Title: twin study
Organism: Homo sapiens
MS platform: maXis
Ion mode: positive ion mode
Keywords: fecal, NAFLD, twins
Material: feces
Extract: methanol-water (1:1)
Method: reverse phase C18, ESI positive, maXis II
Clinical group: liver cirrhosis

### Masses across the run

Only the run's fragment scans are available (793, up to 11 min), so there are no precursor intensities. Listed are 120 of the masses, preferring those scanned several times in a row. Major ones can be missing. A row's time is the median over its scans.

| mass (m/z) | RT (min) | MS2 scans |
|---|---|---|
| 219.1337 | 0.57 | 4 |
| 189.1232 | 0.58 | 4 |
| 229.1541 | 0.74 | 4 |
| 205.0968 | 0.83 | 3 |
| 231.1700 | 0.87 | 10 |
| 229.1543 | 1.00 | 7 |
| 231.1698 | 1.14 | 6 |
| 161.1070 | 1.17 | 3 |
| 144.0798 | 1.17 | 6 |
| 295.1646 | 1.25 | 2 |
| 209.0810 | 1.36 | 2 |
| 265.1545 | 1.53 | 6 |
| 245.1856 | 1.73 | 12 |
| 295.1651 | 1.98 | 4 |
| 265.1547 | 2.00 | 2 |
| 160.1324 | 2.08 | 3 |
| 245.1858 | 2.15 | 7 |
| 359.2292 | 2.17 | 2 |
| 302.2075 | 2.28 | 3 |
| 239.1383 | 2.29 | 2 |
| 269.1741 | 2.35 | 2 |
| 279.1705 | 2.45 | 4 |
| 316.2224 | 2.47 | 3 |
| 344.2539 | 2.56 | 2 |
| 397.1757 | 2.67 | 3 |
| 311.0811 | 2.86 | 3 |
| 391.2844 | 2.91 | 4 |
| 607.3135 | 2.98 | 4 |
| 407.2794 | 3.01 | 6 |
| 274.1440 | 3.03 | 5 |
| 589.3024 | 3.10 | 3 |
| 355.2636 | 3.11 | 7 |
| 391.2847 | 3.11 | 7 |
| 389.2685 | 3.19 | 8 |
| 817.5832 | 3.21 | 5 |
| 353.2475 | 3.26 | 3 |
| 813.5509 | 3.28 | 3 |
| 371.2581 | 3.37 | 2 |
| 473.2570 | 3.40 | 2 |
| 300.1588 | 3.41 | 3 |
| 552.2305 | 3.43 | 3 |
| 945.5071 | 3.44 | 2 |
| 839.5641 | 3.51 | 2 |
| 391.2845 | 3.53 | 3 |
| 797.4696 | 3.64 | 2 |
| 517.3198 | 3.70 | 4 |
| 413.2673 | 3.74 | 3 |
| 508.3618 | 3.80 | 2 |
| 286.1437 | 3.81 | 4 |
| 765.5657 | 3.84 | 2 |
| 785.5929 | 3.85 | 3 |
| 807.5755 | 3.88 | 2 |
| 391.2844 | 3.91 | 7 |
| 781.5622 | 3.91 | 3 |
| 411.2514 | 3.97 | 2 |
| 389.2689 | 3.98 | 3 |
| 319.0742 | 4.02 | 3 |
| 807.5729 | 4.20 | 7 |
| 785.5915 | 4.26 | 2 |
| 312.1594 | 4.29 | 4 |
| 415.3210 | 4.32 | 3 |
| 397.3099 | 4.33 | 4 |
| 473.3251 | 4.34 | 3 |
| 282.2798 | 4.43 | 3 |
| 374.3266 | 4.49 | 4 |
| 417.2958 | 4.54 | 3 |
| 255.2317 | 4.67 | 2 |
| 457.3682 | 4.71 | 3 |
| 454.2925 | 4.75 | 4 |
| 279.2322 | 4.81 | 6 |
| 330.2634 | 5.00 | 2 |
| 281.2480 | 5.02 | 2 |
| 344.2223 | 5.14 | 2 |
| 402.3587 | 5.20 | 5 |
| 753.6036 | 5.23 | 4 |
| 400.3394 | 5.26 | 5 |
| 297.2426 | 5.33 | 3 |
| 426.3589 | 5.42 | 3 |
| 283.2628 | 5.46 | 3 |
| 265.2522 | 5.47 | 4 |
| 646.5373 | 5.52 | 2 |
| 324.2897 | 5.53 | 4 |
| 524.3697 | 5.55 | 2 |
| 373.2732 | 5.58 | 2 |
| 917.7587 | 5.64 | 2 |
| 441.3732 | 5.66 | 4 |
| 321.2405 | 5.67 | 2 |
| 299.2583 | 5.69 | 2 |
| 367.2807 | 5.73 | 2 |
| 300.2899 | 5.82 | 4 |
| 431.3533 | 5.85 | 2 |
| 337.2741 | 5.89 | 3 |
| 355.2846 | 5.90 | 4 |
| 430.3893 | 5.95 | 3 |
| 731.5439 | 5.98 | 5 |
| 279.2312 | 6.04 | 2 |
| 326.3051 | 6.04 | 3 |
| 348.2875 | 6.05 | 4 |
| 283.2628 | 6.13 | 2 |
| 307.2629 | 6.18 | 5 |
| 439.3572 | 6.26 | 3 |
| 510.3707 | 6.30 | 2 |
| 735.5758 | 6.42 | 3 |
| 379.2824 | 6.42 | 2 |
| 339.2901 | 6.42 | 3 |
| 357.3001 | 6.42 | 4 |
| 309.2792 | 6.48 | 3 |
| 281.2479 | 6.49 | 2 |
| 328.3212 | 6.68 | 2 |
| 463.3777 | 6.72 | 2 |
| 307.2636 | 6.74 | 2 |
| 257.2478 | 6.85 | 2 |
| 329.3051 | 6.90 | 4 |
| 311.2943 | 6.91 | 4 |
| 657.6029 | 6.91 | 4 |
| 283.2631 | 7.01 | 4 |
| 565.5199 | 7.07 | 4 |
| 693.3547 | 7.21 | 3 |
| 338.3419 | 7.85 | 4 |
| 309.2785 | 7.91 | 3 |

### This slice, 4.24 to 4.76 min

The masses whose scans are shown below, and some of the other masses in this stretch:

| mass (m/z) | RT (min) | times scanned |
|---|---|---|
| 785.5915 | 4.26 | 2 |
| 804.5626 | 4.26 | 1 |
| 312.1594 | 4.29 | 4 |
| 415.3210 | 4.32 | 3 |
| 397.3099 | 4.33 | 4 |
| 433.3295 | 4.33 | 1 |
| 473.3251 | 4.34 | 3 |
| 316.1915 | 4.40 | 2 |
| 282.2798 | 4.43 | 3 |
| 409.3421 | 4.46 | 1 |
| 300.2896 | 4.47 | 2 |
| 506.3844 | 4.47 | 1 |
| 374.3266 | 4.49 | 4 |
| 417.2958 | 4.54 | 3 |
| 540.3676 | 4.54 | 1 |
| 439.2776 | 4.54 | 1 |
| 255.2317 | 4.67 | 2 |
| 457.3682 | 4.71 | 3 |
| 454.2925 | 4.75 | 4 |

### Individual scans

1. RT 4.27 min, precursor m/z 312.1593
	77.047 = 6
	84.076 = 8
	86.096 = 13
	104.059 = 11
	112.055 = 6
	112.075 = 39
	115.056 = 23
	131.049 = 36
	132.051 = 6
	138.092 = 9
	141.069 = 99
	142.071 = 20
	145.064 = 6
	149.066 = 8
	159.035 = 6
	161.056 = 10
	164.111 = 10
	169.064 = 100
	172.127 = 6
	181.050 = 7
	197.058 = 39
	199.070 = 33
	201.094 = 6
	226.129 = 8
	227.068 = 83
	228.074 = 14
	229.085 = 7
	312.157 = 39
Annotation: Tentatively Piperettine, O=C(C=CC=CC=Cc1ccc2c(c1)OCO2)N1CCCCC1 (C19H21NO3, [M+H]+). A better scan would help confirm this.
Ranked candidates for C19H21NO3 [M+H]+: Piperettine, O=C(C=CC=CC=Cc1ccc2c(c1)OCO2)N1CCCCC1: 0.65; not listed: 0.35

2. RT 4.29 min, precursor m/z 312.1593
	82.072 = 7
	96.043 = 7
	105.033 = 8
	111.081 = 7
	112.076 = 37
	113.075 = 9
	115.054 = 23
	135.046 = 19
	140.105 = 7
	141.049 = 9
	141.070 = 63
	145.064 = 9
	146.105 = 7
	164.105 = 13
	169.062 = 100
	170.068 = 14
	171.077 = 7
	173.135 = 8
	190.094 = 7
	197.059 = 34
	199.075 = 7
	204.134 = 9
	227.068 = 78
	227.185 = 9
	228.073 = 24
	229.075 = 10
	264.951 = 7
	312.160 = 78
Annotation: The ion is C19H22NO3+. A better scan would help confirm this. Some main peaks are unassigned, so the spectrum may be mixed.

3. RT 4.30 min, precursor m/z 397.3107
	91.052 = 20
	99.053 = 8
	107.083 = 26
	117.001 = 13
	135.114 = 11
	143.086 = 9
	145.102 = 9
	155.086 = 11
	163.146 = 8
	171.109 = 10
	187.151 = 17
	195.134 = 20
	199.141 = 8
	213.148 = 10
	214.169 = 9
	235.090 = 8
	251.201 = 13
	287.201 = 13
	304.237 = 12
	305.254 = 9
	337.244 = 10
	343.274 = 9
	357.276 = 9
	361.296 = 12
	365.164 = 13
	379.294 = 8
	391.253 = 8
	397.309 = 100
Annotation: Ion formula probably C27H41O2+.

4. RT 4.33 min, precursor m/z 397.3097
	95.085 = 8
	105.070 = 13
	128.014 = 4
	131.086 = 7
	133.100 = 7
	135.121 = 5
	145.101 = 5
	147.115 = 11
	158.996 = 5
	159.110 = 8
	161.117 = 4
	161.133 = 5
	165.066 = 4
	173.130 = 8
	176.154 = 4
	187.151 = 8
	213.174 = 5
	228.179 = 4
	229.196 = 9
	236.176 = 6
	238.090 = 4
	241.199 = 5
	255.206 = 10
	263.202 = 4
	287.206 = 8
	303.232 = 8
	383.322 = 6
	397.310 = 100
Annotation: Ion formula probably C27H41O2+.

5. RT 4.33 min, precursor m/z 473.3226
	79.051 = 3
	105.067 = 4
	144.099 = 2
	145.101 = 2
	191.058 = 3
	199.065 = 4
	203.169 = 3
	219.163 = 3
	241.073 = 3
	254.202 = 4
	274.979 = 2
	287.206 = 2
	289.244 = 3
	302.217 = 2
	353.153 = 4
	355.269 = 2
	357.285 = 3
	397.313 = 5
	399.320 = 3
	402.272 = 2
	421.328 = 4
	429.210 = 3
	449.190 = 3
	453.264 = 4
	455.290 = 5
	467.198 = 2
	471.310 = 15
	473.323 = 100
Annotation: Precursor loses C2H2O3 to 399.320. Ion formula probably C27H46NaO5+.

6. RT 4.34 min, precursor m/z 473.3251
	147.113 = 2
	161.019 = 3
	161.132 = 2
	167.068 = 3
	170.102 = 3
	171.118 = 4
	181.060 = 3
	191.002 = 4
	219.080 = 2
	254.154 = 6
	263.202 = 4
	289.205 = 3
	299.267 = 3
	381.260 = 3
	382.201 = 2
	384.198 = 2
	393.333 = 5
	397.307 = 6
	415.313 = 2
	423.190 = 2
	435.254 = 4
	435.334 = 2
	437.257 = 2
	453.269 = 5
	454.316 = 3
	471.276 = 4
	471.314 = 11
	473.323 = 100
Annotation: Small ions: 170.102 C6H12N5O+, 161.132 C12H17+.

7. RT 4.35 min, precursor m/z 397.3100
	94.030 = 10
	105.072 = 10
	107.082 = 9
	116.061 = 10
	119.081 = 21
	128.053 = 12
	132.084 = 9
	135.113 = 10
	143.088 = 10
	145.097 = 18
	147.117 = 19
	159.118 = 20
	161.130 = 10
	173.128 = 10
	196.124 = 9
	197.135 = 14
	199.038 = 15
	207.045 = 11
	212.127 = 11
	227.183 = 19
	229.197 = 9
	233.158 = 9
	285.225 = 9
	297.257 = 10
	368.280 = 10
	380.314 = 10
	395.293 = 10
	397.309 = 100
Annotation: Ion formula probably C27H41O2+.

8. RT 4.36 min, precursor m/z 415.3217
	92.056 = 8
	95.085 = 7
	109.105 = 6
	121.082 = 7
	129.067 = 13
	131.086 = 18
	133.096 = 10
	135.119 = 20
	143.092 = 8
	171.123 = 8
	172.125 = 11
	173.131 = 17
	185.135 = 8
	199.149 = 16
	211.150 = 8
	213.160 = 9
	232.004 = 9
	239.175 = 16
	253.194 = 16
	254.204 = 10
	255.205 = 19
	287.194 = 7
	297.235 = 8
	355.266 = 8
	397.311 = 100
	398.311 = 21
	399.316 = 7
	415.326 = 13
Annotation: Precursor loses H2O to 397.311. The ion is C27H43O3+.

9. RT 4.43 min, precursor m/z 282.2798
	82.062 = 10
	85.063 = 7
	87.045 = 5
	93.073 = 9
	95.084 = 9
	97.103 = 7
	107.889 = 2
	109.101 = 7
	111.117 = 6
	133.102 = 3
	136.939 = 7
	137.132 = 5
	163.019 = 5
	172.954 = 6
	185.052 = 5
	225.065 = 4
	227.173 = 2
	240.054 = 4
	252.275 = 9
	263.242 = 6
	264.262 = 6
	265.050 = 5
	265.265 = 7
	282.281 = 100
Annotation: Small ions: 137.132 C10H17+, 111.117 C8H15+, 109.101 C8H13+.

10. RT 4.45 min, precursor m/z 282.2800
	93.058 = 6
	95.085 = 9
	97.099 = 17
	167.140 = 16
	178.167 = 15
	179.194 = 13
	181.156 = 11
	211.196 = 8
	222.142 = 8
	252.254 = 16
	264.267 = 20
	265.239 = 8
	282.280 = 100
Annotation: C18H36NO+; most likely C18H35NO as [M+H]+. No structure assigned.

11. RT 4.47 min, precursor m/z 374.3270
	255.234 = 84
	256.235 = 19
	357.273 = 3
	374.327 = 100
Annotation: Ion formula probably C21H44NO4+. A better scan would help confirm this.

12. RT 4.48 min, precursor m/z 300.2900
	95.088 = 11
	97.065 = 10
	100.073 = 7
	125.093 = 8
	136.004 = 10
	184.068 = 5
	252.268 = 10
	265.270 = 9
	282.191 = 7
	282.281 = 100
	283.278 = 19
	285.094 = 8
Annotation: The ion is C18H38NO2+.

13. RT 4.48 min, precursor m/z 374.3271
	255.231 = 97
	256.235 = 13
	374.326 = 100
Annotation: Ion formula probably C21H44NO4+. A better scan would help confirm this.

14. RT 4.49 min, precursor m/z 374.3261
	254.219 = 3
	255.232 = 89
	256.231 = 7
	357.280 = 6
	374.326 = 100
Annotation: Ion formula probably C21H44NO4+. A better scan would help confirm this.

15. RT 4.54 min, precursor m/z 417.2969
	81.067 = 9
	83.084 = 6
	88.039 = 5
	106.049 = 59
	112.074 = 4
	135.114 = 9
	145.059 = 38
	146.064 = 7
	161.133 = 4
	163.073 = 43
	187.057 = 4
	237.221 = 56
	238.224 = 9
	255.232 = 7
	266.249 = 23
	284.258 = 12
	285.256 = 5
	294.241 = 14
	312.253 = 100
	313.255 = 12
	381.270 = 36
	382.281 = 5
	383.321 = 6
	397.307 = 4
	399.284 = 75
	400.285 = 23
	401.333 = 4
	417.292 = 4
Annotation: C21H41N2O6+; most likely C21H40N2O6 as [M+H]+. No structure assigned. A better scan would help confirm this.
Ranked candidates for C21H40N2O6 [M+H]+: CCCCCCCCCCCCCC(O)CC(=O)NCC(=O)NC(CO)C(=O)O (in silico): 0.09; CCCCCCCCCCCCCCC(O)C(=O)NCC(=O)NC(CO)C(=O)O (in silico): 0.03; not listed: 0.88

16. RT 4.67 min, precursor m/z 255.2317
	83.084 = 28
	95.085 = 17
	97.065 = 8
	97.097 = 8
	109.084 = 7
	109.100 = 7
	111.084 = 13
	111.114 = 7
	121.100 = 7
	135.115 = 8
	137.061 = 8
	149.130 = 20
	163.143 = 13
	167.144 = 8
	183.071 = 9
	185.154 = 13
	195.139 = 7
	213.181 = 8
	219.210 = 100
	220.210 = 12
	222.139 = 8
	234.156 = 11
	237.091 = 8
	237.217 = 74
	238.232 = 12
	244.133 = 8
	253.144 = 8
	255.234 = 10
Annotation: Precursor loses 2 H2O to 219.210. The ion is C16H31O2+. Some main peaks are unassigned, so the spectrum may be mixed.

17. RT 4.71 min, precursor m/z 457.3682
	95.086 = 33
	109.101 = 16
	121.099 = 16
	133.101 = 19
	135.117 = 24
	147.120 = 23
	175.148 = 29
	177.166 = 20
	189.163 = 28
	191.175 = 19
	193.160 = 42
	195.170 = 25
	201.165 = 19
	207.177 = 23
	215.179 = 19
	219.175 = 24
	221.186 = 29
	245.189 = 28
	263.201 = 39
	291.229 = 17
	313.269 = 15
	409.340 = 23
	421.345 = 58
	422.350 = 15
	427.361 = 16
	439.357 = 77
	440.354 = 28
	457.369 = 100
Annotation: Precursor loses H2O to 439.357, 2 H2O to 421.345. The ion is C30H49O3+.

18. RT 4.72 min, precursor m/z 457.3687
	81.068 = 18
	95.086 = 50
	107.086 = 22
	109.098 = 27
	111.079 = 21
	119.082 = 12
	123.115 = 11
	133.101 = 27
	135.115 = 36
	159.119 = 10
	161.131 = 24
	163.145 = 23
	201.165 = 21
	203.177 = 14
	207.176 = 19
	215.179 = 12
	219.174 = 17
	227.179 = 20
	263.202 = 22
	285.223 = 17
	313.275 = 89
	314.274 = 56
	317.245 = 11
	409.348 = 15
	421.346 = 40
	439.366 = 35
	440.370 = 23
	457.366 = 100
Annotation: Precursor loses 2 H2O to 421.346. The ion is C30H49O3+. A better scan would help confirm this.

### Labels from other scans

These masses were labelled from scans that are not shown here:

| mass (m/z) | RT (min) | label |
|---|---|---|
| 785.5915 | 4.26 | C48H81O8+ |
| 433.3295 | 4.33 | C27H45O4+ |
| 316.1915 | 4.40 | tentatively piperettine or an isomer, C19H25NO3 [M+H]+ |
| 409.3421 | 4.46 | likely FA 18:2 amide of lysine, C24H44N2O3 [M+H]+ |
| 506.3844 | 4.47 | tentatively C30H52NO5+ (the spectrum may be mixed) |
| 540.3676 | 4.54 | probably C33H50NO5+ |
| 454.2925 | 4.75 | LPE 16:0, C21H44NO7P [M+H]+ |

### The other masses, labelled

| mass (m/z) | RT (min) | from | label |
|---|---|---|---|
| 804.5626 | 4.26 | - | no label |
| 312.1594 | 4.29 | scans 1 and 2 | tentatively Piperettine, C19H21NO3 [M+H]+ |
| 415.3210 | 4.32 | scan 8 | probably C27H43O3+ |
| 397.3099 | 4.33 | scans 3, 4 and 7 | tentatively C27H41O2+ |
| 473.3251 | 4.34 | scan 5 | tentatively C27H46NaO5+ |
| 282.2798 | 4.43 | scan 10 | probably C18H35NO [M+H]+ |
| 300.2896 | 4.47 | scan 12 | probably C18H38NO2+ |
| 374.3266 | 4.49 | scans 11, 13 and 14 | tentatively C21H44NO4+ |
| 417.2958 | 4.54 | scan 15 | probably C21H40N2O6 [M+H]+ |
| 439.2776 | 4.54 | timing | probably [M+Na]+ of the molecule that gives 417.2958 (C21H40N2O6) |
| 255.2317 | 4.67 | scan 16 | probably C16H31O2+ (the spectrum may be mixed) |
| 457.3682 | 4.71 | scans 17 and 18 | probably C30H49O3+ |

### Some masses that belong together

- At 4.54 min, 2 masses probably come from one molecule, C21H40N2O6: 417.2958 [M+H]+ and 439.2776 [M+Na]+.